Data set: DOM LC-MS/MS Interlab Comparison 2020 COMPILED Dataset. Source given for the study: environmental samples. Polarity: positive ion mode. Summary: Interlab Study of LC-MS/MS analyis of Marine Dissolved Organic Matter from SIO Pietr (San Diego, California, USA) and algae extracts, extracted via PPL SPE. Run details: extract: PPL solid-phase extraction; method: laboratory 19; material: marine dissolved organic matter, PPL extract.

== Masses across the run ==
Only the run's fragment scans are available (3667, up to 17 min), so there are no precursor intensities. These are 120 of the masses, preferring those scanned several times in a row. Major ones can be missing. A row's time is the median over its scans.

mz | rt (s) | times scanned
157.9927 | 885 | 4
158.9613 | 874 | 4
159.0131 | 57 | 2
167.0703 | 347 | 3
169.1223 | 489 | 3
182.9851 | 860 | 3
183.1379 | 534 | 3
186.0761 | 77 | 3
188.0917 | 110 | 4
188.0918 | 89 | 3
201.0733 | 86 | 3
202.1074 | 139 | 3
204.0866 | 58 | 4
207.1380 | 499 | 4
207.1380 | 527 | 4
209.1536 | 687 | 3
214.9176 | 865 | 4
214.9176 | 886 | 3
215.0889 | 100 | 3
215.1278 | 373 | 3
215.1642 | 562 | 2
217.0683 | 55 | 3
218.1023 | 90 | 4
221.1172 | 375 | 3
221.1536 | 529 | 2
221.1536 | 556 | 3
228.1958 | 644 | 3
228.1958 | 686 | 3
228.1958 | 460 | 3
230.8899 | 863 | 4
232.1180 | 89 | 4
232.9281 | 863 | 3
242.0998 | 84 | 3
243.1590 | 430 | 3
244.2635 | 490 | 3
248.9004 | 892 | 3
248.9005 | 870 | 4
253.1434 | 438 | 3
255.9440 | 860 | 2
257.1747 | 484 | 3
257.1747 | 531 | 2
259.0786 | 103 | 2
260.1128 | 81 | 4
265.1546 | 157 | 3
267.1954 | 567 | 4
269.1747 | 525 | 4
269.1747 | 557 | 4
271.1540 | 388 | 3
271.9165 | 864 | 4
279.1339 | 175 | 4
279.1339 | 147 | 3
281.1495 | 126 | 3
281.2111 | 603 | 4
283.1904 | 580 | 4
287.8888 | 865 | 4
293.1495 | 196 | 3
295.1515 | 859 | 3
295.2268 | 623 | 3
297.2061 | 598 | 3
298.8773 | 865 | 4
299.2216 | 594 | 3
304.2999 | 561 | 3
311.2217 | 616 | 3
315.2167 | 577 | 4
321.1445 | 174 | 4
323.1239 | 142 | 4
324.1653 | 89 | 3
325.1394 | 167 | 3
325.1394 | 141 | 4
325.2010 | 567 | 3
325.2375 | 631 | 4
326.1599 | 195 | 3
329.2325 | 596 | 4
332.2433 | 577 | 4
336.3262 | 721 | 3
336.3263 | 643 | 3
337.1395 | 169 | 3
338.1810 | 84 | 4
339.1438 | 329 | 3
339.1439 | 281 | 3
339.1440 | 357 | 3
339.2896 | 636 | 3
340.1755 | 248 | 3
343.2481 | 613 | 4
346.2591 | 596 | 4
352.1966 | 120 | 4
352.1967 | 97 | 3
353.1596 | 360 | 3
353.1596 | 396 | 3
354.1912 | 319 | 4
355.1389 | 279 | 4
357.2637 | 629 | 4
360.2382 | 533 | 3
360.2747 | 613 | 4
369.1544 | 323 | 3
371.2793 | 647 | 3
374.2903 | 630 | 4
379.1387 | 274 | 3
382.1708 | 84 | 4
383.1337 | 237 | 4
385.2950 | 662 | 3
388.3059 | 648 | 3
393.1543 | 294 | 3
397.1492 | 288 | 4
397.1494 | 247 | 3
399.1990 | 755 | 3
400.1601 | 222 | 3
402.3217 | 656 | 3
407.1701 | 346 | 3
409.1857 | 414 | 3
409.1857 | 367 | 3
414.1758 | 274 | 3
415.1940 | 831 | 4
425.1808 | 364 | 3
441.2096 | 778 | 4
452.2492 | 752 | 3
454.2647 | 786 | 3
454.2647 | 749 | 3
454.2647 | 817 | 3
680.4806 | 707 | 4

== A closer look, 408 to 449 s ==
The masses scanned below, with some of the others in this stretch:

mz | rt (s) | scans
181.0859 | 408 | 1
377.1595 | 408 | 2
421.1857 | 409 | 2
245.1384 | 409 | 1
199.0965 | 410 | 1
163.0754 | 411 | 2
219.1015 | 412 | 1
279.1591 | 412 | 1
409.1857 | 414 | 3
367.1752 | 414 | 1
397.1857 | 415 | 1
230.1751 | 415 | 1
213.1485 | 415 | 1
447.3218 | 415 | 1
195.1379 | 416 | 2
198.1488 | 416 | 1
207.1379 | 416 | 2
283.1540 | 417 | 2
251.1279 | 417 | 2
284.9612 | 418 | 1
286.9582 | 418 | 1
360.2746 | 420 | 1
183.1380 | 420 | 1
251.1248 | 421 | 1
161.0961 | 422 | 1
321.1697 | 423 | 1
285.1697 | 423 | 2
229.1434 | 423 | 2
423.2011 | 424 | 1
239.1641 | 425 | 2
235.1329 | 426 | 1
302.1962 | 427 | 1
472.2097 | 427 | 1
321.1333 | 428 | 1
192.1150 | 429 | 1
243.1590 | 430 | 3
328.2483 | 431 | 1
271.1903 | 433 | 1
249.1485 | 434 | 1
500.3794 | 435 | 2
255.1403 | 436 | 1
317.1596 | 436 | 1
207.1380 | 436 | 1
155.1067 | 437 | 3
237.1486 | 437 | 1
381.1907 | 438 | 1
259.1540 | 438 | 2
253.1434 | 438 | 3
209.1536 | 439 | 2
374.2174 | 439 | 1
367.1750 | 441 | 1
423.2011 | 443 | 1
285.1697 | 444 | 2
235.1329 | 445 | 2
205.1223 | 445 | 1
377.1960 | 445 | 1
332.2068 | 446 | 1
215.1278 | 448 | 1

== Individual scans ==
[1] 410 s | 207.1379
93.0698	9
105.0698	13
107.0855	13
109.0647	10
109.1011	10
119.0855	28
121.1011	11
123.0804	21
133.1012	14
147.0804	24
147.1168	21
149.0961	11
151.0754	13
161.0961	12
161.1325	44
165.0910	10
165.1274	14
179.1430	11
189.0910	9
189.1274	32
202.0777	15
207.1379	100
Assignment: Composition C13H19O2+; not identified further. May be an in-source fragment. Confidence 1.00.
Annotated peaks:
207.1379 = C13H19O2+ (precursor)
189.1274 = C13H17O+ (H2O lost)
179.1430 = C12H19O+ (CO lost)
165.1274 = C11H17O+ (C2H2O lost)
165.0910 = C10H13O2+ (C3H6 lost)
161.1325 = C12H17+ (CH2O2 lost)
161.0961 = C11H13O+ (C2H6O lost)
151.0754 = C9H11O2+ (C4H8 lost)
149.0961 = C10H13O+ (C3H6O lost)
147.1168 = C11H15+ (C2H4O2 lost)
147.0804 = C10H11O+ (C3H8O lost)
133.1012 = C10H13+ (C3H6O2 lost)
119.0855 = C9H11+ (C4H8O2 lost)
109.1011 = C8H13+ (C5H6O2 lost)
109.0647 = C7H9O+ (C6H10O lost)
107.0855 = C8H11+
105.0698 = C8H9+
93.0698 = C7H9+

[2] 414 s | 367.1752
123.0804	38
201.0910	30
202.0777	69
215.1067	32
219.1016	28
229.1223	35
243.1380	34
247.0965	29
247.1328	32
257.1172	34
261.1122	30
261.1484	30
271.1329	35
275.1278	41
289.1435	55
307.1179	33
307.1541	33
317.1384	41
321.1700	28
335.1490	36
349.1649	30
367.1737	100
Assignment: Ion C19H27O7+, likely [M+H]+ of C19H26O7; structure open. Confidence 0.86.
Annotated peaks:
367.1737 = C19H27O7+ (precursor)
349.1649 = C19H25O6+ (H2O lost)
335.1490 = C18H23O6+ (CH4O lost)
321.1700 = C18H25O5+ (CH2O2 lost)
317.1384 = C18H21O5+
307.1541 = C17H23O5+ (C2H4O2 lost)
307.1179 = C16H19O6+ (C3H8O lost)
289.1435 = C17H21O4+ (C2H6O3 lost)
275.1278 = C16H19O4+ (C3H8O3 lost)
271.1329 = C17H19O3+
261.1484 = C16H21O3+
261.1122 = C15H17O4+
257.1172 = C16H17O3+
247.1328 = C15H19O3+
247.0965 = C14H15O4+
243.1380 = C16H19O2+
229.1223 = C15H17O2+
219.1016 = C13H15O3+
215.1067 = C14H15O2+
201.0910 = C13H13O2+

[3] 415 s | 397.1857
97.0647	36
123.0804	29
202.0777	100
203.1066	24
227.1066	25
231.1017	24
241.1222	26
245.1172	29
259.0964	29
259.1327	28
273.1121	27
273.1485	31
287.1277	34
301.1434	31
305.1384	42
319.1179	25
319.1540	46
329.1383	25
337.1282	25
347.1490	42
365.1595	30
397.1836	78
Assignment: Ion C20H29O8+, likely [M+H]+ of C20H28O8; structure open. Confidence 0.96.
Annotated peaks:
397.1836 = C20H29O8+ (precursor)
365.1595 = C19H25O7+ (CH4O lost)
347.1490 = C19H23O6+
337.1282 = C17H21O7+ (C3H8O lost)
329.1383 = C19H21O5+
319.1540 = C18H23O5+ (C2H6O3 lost)
319.1179 = C17H19O6+
305.1384 = C17H21O5+ (C3H8O3 lost)
301.1434 = C18H21O4+
287.1277 = C17H19O4+
273.1485 = C17H21O3+
259.1327 = C16H19O3+
245.1172 = C15H17O3+
231.1017 = C14H15O3+
203.1066 = C13H15O2+
97.0647 = C6H9O+

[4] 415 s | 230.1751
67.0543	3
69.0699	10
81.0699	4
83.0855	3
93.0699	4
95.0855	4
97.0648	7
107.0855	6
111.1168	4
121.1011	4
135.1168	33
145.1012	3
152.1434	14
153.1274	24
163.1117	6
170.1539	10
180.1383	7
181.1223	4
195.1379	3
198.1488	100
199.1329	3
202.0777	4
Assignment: Ion C12H24NO3+, likely [M+H]+ of C12H23NO3; structure open. Confidence 1.00.
Annotated peaks:
198.1488 = C11H20NO2+ (CH4O lost)
180.1383 = C11H18NO+
170.1539 = C10H20NO+ (C2H4O2 lost)
163.1117 = C11H15O+
153.1274 = C10H17O+ (C2H7NO2 lost)
152.1434 = C10H18N+ (C2H6O3 lost)
135.1168 = C10H15+
107.0855 = C8H11+
97.0648 = C6H9O+
69.0699 = C5H9+

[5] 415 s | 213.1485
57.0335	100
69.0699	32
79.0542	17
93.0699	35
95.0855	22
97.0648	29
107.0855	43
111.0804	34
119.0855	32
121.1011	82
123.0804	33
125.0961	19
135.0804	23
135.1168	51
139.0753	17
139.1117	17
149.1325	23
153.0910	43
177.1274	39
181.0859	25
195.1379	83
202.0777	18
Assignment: Ion C12H21O3+, likely [M+H]+ of C12H20O3; structure open. Confidence 0.83.
Annotated peaks:
195.1379 = C12H19O2+ (H2O lost)
177.1274 = C12H17O+ (2 H2O lost)
153.0910 = C9H13O2+ (C3H8O lost)
149.1325 = C11H17+ (CH2O2 + H2O lost)
139.1117 = C9H15O+ (C3H6O2 lost)
139.0753 = C8H11O2+ (C4H10O lost)
135.1168 = C10H15+ (C2H6O3 lost)
135.0804 = C9H11O+
125.0961 = C8H13O+ (C4H8O2 lost)
119.0855 = C9H11+
111.0804 = C7H11O+
107.0855 = C8H11+
97.0648 = C6H9O+
95.0855 = C7H11+
93.0699 = C7H9+
79.0542 = C6H7+
69.0699 = C5H9+
57.0335 = C3H5O+

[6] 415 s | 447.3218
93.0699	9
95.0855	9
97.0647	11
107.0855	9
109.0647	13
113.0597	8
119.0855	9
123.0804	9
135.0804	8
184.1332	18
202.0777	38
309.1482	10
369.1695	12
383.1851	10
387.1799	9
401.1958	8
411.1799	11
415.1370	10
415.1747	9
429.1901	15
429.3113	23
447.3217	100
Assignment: Tentative composition C26H43N2O4+. Confidence 0.73.
Annotated peaks:
447.3217 = C26H43N2O4+ (precursor)
429.3113 = C26H41N2O3+ (H2O lost)
184.1332 = C10H18NO2+
135.0804 = C9H11O+
119.0855 = C9H11+
113.0597 = C6H9O2+
109.0647 = C7H9O+
107.0855 = C8H11+
97.0647 = C6H9O+
95.0855 = C7H11+
93.0699 = C7H9+

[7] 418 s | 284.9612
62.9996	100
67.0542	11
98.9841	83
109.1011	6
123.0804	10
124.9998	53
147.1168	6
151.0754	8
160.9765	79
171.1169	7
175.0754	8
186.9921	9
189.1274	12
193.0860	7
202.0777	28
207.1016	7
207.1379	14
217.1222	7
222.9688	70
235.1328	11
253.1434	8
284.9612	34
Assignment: Level 3: C6H12Cl3O4P | [M+H]+ | Tris(2-chloroethyl) phosphate or isomer | O=P(OCCCl)(OCCCl)OCCCl

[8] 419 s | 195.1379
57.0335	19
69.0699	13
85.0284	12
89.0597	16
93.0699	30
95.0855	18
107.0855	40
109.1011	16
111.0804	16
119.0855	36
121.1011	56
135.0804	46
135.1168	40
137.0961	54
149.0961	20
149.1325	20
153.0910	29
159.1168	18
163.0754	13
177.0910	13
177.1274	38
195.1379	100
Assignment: Composition C12H19O2+; not identified further. Confidence 1.00.
Annotated peaks:
195.1379 = C12H19O2+ (precursor)
177.1274 = C12H17O+ (H2O lost)
159.1168 = C12H15+ (2 H2O lost)
153.0910 = C9H13O2+ (C3H6 lost)
149.1325 = C11H17+ (CH2O2 lost)
149.0961 = C10H13O+ (C2H6O lost)
137.0961 = C9H13O+ (C3H6O lost)
135.1168 = C10H15+ (C2H4O2 lost)
135.0804 = C9H11O+ (C3H8O lost)
119.0855 = C9H11+ (C3H8O2 lost)
111.0804 = C7H11O+ (C5H8O lost)
109.1011 = C8H13+ (C4H6O2 lost)
107.0855 = C8H11+ (C4H8O2 lost)
95.0855 = C7H11+
93.0699 = C7H9+
85.0284 = C4H5O2+
69.0699 = C5H9+
57.0335 = C3H5O+

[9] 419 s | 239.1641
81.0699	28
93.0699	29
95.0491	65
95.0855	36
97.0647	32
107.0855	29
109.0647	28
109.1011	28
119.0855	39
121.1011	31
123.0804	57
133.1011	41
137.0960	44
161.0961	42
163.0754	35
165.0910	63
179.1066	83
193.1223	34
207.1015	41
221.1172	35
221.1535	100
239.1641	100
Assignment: Composition C14H23O3+; not identified further. Confidence 0.99.
Annotated peaks:
239.1641 = C14H23O3+ (precursor)
221.1535 = C14H21O2+ (H2O lost)
193.1223 = C12H17O2+ (C2H6O lost)
179.1066 = C11H15O2+ (C3H8O lost)
165.0910 = C10H13O2+ (C4H10O lost)
161.0961 = C11H13O+
137.0960 = C9H13O+
133.1011 = C10H13+
119.0855 = C9H11+
109.1011 = C8H13+
109.0647 = C7H9O+
107.0855 = C8H11+
97.0647 = C6H9O+
95.0855 = C7H11+
95.0491 = C6H7O+
93.0699 = C7H9+
81.0699 = C6H9+

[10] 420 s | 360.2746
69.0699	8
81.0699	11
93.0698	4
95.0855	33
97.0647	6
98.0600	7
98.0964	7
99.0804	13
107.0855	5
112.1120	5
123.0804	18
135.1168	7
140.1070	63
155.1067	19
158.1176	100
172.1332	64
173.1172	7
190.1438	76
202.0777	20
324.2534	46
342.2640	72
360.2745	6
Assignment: Ion C19H38NO5+, likely [M+H]+ of C19H37NO5; structure open. Confidence 0.98.
Annotated peaks:
360.2745 = C19H38NO5+ (precursor)
342.2640 = C19H36NO4+ (H2O lost)
324.2534 = C19H34NO3+ (2 H2O lost)
190.1438 = C9H20NO3+
173.1172 = C9H17O3+
172.1332 = C9H18NO2+
158.1176 = C8H16NO2+
155.1067 = C9H15O2+
140.1070 = C8H14NO+
135.1168 = C10H15+
112.1120 = C7H14N+
107.0855 = C8H11+
99.0804 = C6H11O+
98.0964 = C6H12N+
98.0600 = C5H8NO+
97.0647 = C6H9O+
95.0855 = C7H11+
81.0699 = C6H9+
69.0699 = C5H9+

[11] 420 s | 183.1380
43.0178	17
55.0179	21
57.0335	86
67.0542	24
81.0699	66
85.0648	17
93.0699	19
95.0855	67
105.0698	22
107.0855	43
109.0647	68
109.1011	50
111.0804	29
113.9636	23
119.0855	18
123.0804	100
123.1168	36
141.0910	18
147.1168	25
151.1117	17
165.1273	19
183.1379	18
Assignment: Composition C11H19O2+; not identified further. Confidence 1.00.
Annotated peaks:
183.1379 = C11H19O2+ (precursor)
165.1273 = C11H17O+ (H2O lost)
151.1117 = C10H15O+ (CH4O lost)
147.1168 = C11H15+ (2 H2O lost)
141.0910 = C8H13O2+ (C3H6 lost)
123.1168 = C9H15+ (C2H4O2 lost)
119.0855 = C9H11+
111.0804 = C7H11O+ (C4H8O lost)
109.1011 = C8H13+ (C3H6O2 lost)
109.0647 = C7H9O+ (C4H10O lost)
107.0855 = C8H11+ (C3H8O2 lost)
105.0698 = C8H9+
95.0855 = C7H11+ (C4H8O2 lost)
93.0699 = C7H9+ (C4H10O2 lost)
85.0648 = C5H9O+ (C6H10O lost)
81.0699 = C6H9+
67.0542 = C5H7+
57.0335 = C3H5O+
55.0179 = C3H3O+
43.0178 = C2H3O+

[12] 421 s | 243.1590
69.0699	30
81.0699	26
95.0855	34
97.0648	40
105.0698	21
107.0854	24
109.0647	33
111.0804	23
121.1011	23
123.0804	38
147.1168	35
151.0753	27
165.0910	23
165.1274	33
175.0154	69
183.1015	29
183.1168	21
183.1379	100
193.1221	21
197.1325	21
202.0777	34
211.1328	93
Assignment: Ion C13H23O4+, likely [M+H]+ of C13H22O4; structure open. Confidence 0.94.
Annotated peaks:
211.1328 = C12H19O3+ (CH4O lost)
193.1221 = C12H17O2+
183.1379 = C11H19O2+ (C2H4O2 lost)
183.1015 = C10H15O3+ (C3H8O lost)
165.1274 = C11H17O+ (C2H6O3 lost)
165.0910 = C10H13O2+
147.1168 = C11H15+
111.0804 = C7H11O+
109.0647 = C7H9O+
107.0854 = C8H11+
105.0698 = C8H9+
97.0648 = C6H9O+
95.0855 = C7H11+
81.0699 = C6H9+
69.0699 = C5H9+

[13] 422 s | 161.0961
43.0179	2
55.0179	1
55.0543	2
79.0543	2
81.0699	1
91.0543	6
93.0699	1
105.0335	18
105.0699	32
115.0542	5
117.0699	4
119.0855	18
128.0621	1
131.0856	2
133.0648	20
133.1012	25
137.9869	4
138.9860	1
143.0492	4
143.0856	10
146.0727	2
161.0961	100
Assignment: Composition C11H13O+; not identified further. Confidence 1.00.
Annotated peaks:
161.0961 = C11H13O+ (precursor)
143.0856 = C11H11+ (H2O lost)
133.1012 = C10H13+ (CO lost)
133.0648 = C9H9O+ (C2H4 lost)
131.0856 = C10H11+ (CH2O lost)
119.0855 = C9H11+ (C2H2O lost)
117.0699 = C9H9+ (C2H4O lost)
115.0542 = C9H7+ (C2H6O lost)
105.0699 = C8H9+ (C3H4O lost)
105.0335 = C7H5O+ (C4H8 lost)
93.0699 = C7H9+ (C4H4O lost)
91.0543 = C7H7+ (C4H6O lost)
81.0699 = C6H9+ (C5H4O lost)
79.0543 = C6H7+ (C5H6O lost)
55.0543 = C4H7+
43.0179 = C2H3O+

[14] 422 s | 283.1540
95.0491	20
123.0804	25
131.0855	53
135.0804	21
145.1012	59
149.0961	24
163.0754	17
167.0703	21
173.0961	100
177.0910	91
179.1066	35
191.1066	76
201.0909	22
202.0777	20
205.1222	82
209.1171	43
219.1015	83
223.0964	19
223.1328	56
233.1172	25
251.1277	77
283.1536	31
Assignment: Ion C15H23O5+, likely [M+H]+ of C15H22O5; structure open. Confidence 0.91.
Annotated peaks:
283.1536 = C15H23O5+ (precursor)
251.1277 = C14H19O4+ (CH4O lost)
233.1172 = C14H17O3+
223.1328 = C13H19O3+ (C2H4O2 lost)
223.0964 = C12H15O4+ (C3H8O lost)
219.1015 = C13H15O3+
209.1171 = C12H17O3+ (C3H6O2 lost)
205.1222 = C13H17O2+ (C2H6O3 lost)
201.0909 = C13H13O2+
191.1066 = C12H15O2+ (C3H8O3 lost)
179.1066 = C11H15O2+
177.0910 = C11H13O2+
173.0961 = C12H13O+
167.0703 = C9H11O3+
163.0754 = C10H11O2+
149.0961 = C10H13O+
145.1012 = C11H13+
135.0804 = C9H11O+
131.0855 = C10H11+
95.0491 = C6H7O+

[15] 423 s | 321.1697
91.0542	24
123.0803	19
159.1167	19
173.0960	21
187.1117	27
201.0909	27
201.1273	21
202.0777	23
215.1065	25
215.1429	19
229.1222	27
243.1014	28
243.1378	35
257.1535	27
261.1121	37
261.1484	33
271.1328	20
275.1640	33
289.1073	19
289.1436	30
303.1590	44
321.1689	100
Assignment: Ion C18H25O5+, likely [M+H]+ of C18H24O5; structure open. Confidence 0.82.
Annotated peaks:
321.1689 = C18H25O5+ (precursor)
303.1590 = C18H23O4+ (H2O lost)
289.1436 = C17H21O4+ (CH4O lost)
275.1640 = C17H23O3+ (CH2O2 lost)
271.1328 = C17H19O3+
261.1484 = C16H21O3+ (C2H4O2 lost)
261.1121 = C15H17O4+ (C3H8O lost)
257.1535 = C17H21O2+ (CH2O2 + H2O lost)
243.1378 = C16H19O2+ (C2H6O3 lost)
243.1014 = C15H15O3+
229.1222 = C15H17O2+ (C3H8O3 lost)
215.1429 = C15H19O+
215.1065 = C14H15O2+
201.1273 = C14H17O+
201.0909 = C13H13O2+
187.1117 = C13H15O+
173.0960 = C12H13O+
159.1167 = C12H15+
91.0542 = C7H7+

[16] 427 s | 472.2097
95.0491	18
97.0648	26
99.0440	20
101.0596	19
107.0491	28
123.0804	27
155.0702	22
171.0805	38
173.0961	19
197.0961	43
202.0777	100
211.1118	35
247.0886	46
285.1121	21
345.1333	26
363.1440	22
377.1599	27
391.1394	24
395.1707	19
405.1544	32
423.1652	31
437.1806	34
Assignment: Composition C23H35ClNO7+; not identified further. Confidence 0.91.
Annotated peaks:
405.1544 = C18H28ClNO7+•
391.1394 = C17H26ClNO7+•
377.1599 = C17H28ClNO6+•
363.1440 = C16H26ClNO6+•
345.1333 = C16H24ClNO5+•
285.1121 = C14H20ClNO3+•
247.0886 = C15H16ClO+
211.1118 = C15H15O+
197.0961 = C14H13O+
173.0961 = C12H13O+
171.0805 = C12H11O+
155.0702 = C8H11O3+
107.0491 = C7H7O+
101.0596 = C5H9O2+
99.0440 = C5H7O2+
97.0648 = C6H9O+
95.0491 = C6H7O+

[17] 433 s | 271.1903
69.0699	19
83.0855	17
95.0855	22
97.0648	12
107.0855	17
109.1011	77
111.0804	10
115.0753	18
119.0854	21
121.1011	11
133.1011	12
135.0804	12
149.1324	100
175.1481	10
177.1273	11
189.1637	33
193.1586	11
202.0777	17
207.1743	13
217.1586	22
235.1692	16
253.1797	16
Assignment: Ion C15H27O4+, likely [M+H]+ of C15H26O4; structure open. Confidence 0.91.
Annotated peaks:
253.1797 = C15H25O3+ (H2O lost)
235.1692 = C15H23O2+ (2 H2O lost)
217.1586 = C15H21O+ (3 H2O lost)
207.1743 = C14H23O+ (CH2O2 + H2O lost)
193.1586 = C13H21O+ (C2H6O3 lost)
189.1637 = C14H21+
177.1273 = C12H17O+
175.1481 = C13H19+
149.1324 = C11H17+
135.0804 = C9H11O+
133.1011 = C10H13+
119.0854 = C9H11+
115.0753 = C6H11O2+
111.0804 = C7H11O+
109.1011 = C8H13+
107.0855 = C8H11+
97.0648 = C6H9O+
95.0855 = C7H11+
83.0855 = C6H11+
69.0699 = C5H9+

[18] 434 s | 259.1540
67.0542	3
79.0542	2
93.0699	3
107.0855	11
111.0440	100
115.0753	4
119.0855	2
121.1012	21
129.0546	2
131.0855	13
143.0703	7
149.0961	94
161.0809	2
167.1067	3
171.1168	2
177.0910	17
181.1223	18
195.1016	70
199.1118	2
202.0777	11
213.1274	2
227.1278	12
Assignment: Ion C13H23O5+, likely [M+H]+ of C13H22O5; structure open. Confidence 1.00.
Annotated peaks:
227.1278 = C12H19O4+ (CH4O lost)
195.1016 = C11H15O3+
181.1223 = C11H17O2+ (C2H6O3 lost)
177.0910 = C11H13O2+
149.0961 = C10H13O+
143.0703 = C7H11O3+
131.0855 = C10H11+
111.0440 = C6H7O2+
107.0855 = C8H11+
Structure candidates for C13H22O5 [M+H]+, most likely first:
0.13 dimethyl 6-oxoundecanedioate, COC(=O)CCCCC(=O)CCCCC(=O)OC
0.87 none of these

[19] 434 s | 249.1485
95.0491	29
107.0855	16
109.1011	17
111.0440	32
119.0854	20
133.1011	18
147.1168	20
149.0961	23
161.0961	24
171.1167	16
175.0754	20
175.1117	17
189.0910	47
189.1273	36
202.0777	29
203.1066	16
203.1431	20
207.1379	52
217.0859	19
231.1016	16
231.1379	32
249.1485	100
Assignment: Composition C15H21O3+; not identified further. Confidence 1.00.
Annotated peaks:
249.1485 = C15H21O3+ (precursor)
231.1379 = C15H19O2+ (H2O lost)
207.1379 = C13H19O2+ (C2H2O lost)
203.1431 = C14H19O+ (CH2O2 lost)
203.1066 = C13H15O2+ (C2H6O lost)
189.1273 = C13H17O+ (C2H4O2 lost)
189.0910 = C12H13O2+ (C3H8O lost)
175.1117 = C12H15O+ (C3H6O2 lost)
175.0754 = C11H11O2+ (C4H10O lost)
171.1167 = C13H15+ (C2H6O3 lost)
161.0961 = C11H13O+ (C4H8O2 lost)
149.0961 = C10H13O+
147.1168 = C11H15+
133.1011 = C10H13+
119.0854 = C9H11+
111.0440 = C6H7O2+
109.1011 = C8H13+
107.0855 = C8H11+
95.0491 = C6H7O+

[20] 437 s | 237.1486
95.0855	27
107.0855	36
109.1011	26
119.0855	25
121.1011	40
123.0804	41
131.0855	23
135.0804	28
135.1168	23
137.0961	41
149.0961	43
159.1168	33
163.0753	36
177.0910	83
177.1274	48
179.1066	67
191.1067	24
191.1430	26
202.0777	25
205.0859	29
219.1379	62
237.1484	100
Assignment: Ion C14H21O3+, likely [M+H]+ of C14H20O3; structure open. Confidence 0.84.
Annotated peaks:
237.1484 = C14H21O3+ (precursor)
219.1379 = C14H19O2+ (H2O lost)
191.1430 = C13H19O+ (CH2O2 lost)
191.1067 = C12H15O2+ (C2H6O lost)
179.1066 = C11H15O2+ (C3H6O lost)
177.1274 = C12H17O+ (C2H4O2 lost)
177.0910 = C11H13O2+ (C3H8O lost)
163.0753 = C10H11O2+ (C4H10O lost)
159.1168 = C12H15+ (C2H6O3 lost)
149.0961 = C10H13O+ (C4H8O2 lost)
137.0961 = C9H13O+
135.1168 = C10H15+
135.0804 = C9H11O+
131.0855 = C10H11+
119.0855 = C9H11+
109.1011 = C8H13+
107.0855 = C8H11+
95.0855 = C7H11+

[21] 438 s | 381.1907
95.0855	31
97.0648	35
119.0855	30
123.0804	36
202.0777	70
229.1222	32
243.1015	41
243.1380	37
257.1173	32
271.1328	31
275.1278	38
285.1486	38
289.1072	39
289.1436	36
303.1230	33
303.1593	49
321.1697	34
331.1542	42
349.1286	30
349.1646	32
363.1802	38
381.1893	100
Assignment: Ion C20H29O7+, likely [M+H]+ of C20H28O7; structure open. Confidence 0.85.
Annotated peaks:
381.1893 = C20H29O7+ (precursor)
363.1802 = C20H27O6+ (H2O lost)
349.1646 = C19H25O6+ (CH4O lost)
331.1542 = C19H23O5+
321.1697 = C18H25O5+ (C2H4O2 lost)
303.1593 = C18H23O4+ (C2H6O3 lost)
303.1230 = C17H19O5+
289.1436 = C17H21O4+ (C3H8O3 lost)
285.1486 = C18H21O3+
275.1278 = C16H19O4+
271.1328 = C17H19O3+
243.1380 = C16H19O2+
229.1222 = C15H17O2+
119.0855 = C9H11+
97.0648 = C6H9O+
95.0855 = C7H11+

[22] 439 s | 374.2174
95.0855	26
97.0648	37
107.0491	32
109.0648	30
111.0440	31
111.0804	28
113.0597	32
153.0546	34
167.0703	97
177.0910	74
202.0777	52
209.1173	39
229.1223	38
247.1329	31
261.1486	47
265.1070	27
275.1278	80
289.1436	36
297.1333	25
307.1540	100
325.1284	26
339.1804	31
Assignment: Ion C18H32NO7+, likely [M+NH4]+ of C18H28O7; structure open. Confidence 0.95.
Annotated peaks:
339.1804 = C18H27O6+ (H2O + NH3 lost)
307.1540 = C17H23O5+
297.1333 = C15H21O6+
289.1436 = C17H21O4+
275.1278 = C16H19O4+
261.1486 = C16H21O3+
247.1329 = C15H19O3+
229.1223 = C15H17O2+
209.1173 = C12H17O3+
177.0910 = C11H13O2+
167.0703 = C9H11O3+
153.0546 = C8H9O3+
113.0597 = C6H9O2+
111.0804 = C7H11O+
111.0440 = C6H7O2+
109.0648 = C7H9O+
107.0491 = C7H7O+
97.0648 = C6H9O+
95.0855 = C7H11+

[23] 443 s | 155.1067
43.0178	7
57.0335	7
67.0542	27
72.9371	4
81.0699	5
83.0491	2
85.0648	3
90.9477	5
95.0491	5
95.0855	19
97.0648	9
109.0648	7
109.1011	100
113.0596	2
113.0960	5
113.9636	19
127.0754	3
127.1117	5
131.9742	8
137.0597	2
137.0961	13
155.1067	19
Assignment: Ion C9H15O2+, likely [M+H]+ of C9H14O2; structure open. Confidence 0.95.
Annotated peaks:
155.1067 = C9H15O2+ (precursor)
137.0961 = C9H13O+ (H2O lost)
127.1117 = C8H15O+ (CO lost)
113.0960 = C7H13O+ (C2H2O lost)
109.1011 = C8H13+ (CH2O2 lost)
109.0648 = C7H9O+ (C2H6O lost)
97.0648 = C6H9O+ (C3H6O lost)
95.0855 = C7H11+ (C2H4O2 lost)
95.0491 = C6H7O+ (C3H8O lost)
81.0699 = C6H9+ (C3H6O2 lost)
67.0542 = C5H7+ (C4H8O2 lost)
57.0335 = C3H5O+ (C6H10O lost)
43.0178 = C2H3O+

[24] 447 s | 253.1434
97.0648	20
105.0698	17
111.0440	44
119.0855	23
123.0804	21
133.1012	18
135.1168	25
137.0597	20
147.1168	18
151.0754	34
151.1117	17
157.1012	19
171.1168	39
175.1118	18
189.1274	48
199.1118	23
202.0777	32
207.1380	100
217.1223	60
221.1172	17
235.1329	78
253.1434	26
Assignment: Composition C14H21O4+; not identified further. Confidence 1.00.
Annotated peaks:
253.1434 = C14H21O4+ (precursor)
235.1329 = C14H19O3+ (H2O lost)
221.1172 = C13H17O3+ (CH4O lost)
217.1223 = C14H17O2+ (2 H2O lost)
207.1380 = C13H19O2+ (CH2O2 lost)
199.1118 = C14H15O+ (3 H2O lost)
189.1274 = C13H17O+ (CH2O2 + H2O lost)
175.1118 = C12H15O+ (C2H6O3 lost)
171.1168 = C13H15+
157.1012 = C12H13+
151.1117 = C10H15O+
151.0754 = C9H11O2+
147.1168 = C11H15+
137.0597 = C8H9O2+
135.1168 = C10H15+
133.1012 = C10H13+
119.0855 = C9H11+
111.0440 = C6H7O2+
105.0698 = C8H9+
97.0648 = C6H9O+

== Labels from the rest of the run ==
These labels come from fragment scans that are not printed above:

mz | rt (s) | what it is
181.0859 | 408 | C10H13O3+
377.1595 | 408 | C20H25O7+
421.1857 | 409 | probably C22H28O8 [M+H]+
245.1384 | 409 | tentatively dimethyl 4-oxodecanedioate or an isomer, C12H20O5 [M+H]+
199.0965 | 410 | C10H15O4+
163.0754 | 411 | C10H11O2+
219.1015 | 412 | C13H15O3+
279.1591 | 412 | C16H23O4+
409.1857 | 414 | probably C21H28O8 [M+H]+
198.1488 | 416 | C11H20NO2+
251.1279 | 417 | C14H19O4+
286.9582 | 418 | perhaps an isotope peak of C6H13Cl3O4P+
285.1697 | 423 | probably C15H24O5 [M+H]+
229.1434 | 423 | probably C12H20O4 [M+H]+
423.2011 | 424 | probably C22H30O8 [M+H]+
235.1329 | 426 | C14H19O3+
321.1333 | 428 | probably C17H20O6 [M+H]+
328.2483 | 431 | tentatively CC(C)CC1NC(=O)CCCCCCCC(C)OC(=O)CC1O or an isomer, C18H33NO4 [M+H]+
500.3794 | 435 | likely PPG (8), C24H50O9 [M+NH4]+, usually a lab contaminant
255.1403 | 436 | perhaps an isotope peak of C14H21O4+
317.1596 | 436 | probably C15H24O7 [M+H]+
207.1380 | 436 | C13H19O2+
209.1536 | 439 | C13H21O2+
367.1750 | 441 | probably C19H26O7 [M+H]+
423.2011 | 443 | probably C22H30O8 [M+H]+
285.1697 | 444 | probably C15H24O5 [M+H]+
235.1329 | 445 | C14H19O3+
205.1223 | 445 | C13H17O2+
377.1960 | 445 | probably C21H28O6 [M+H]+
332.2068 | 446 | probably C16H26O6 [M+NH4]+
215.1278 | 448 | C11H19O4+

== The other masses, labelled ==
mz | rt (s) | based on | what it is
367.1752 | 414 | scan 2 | probably C19H26O7 [M+H]+
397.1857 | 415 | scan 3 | probably C20H28O8 [M+H]+
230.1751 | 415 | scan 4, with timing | probably [M+NH4]+ of the molecule that gives 213.1485 (C12H20O3)
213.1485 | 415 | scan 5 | probably C12H20O3 [M+H]+
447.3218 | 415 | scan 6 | tentatively C26H43N2O4+
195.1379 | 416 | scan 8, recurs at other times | C12H19O2+ (perhaps background, or a peak's tail)
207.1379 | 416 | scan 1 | C13H19O2+
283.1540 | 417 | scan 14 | probably C15H22O5 [M+H]+
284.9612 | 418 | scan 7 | tentatively Tris(2-chloroethyl) phosphate or an isomer, C6H12Cl3O4P [M+H]+, usually a lab contaminant
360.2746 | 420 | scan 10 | probably C19H37NO5 [M+H]+
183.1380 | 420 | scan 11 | C11H19O2+
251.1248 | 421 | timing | probably [M+Na]+ of the molecule that gives 229.1434 (C12H20O4)
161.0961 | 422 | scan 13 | C11H13O+
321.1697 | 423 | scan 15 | probably C18H24O5 [M+H]+
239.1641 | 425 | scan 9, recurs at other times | C14H23O3+ (perhaps background, or a peak's tail)
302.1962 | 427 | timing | probably [M+NH4]+ of the molecule that gives 285.1697 (C15H24O5)
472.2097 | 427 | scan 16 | C23H35ClNO7+
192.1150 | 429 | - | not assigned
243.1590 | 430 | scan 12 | probably C13H22O4 [M+H]+
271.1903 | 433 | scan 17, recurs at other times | probably C15H26O4 [M+H]+ (perhaps background, or a peak's tail)
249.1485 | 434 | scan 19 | C15H21O3+
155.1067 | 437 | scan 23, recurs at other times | probably C9H14O2 [M+H]+ (perhaps background, or a peak's tail)
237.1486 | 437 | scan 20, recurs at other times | probably C14H20O3 [M+H]+ (perhaps background, or a peak's tail)
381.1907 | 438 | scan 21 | probably C20H28O7 [M+H]+
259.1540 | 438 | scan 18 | probably C13H22O5 [M+H]+
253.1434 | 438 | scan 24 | C14H21O4+
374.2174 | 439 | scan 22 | probably C18H28O7 [M+NH4]+

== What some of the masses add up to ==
- At 415 s, 2 masses probably come from one molecule, C12H20O3: 213.1485 [M+H]+ and 230.1751 [M+NH4]+.
- At 423 s, 2 masses probably come from one molecule, C15H24O5: 285.1697 [M+H]+ and 302.1962 [M+NH4]+.
- At 423 s, 2 masses probably come from one molecule, C12H20O4: 229.1434 [M+H]+ and 251.1248 [M+Na]+.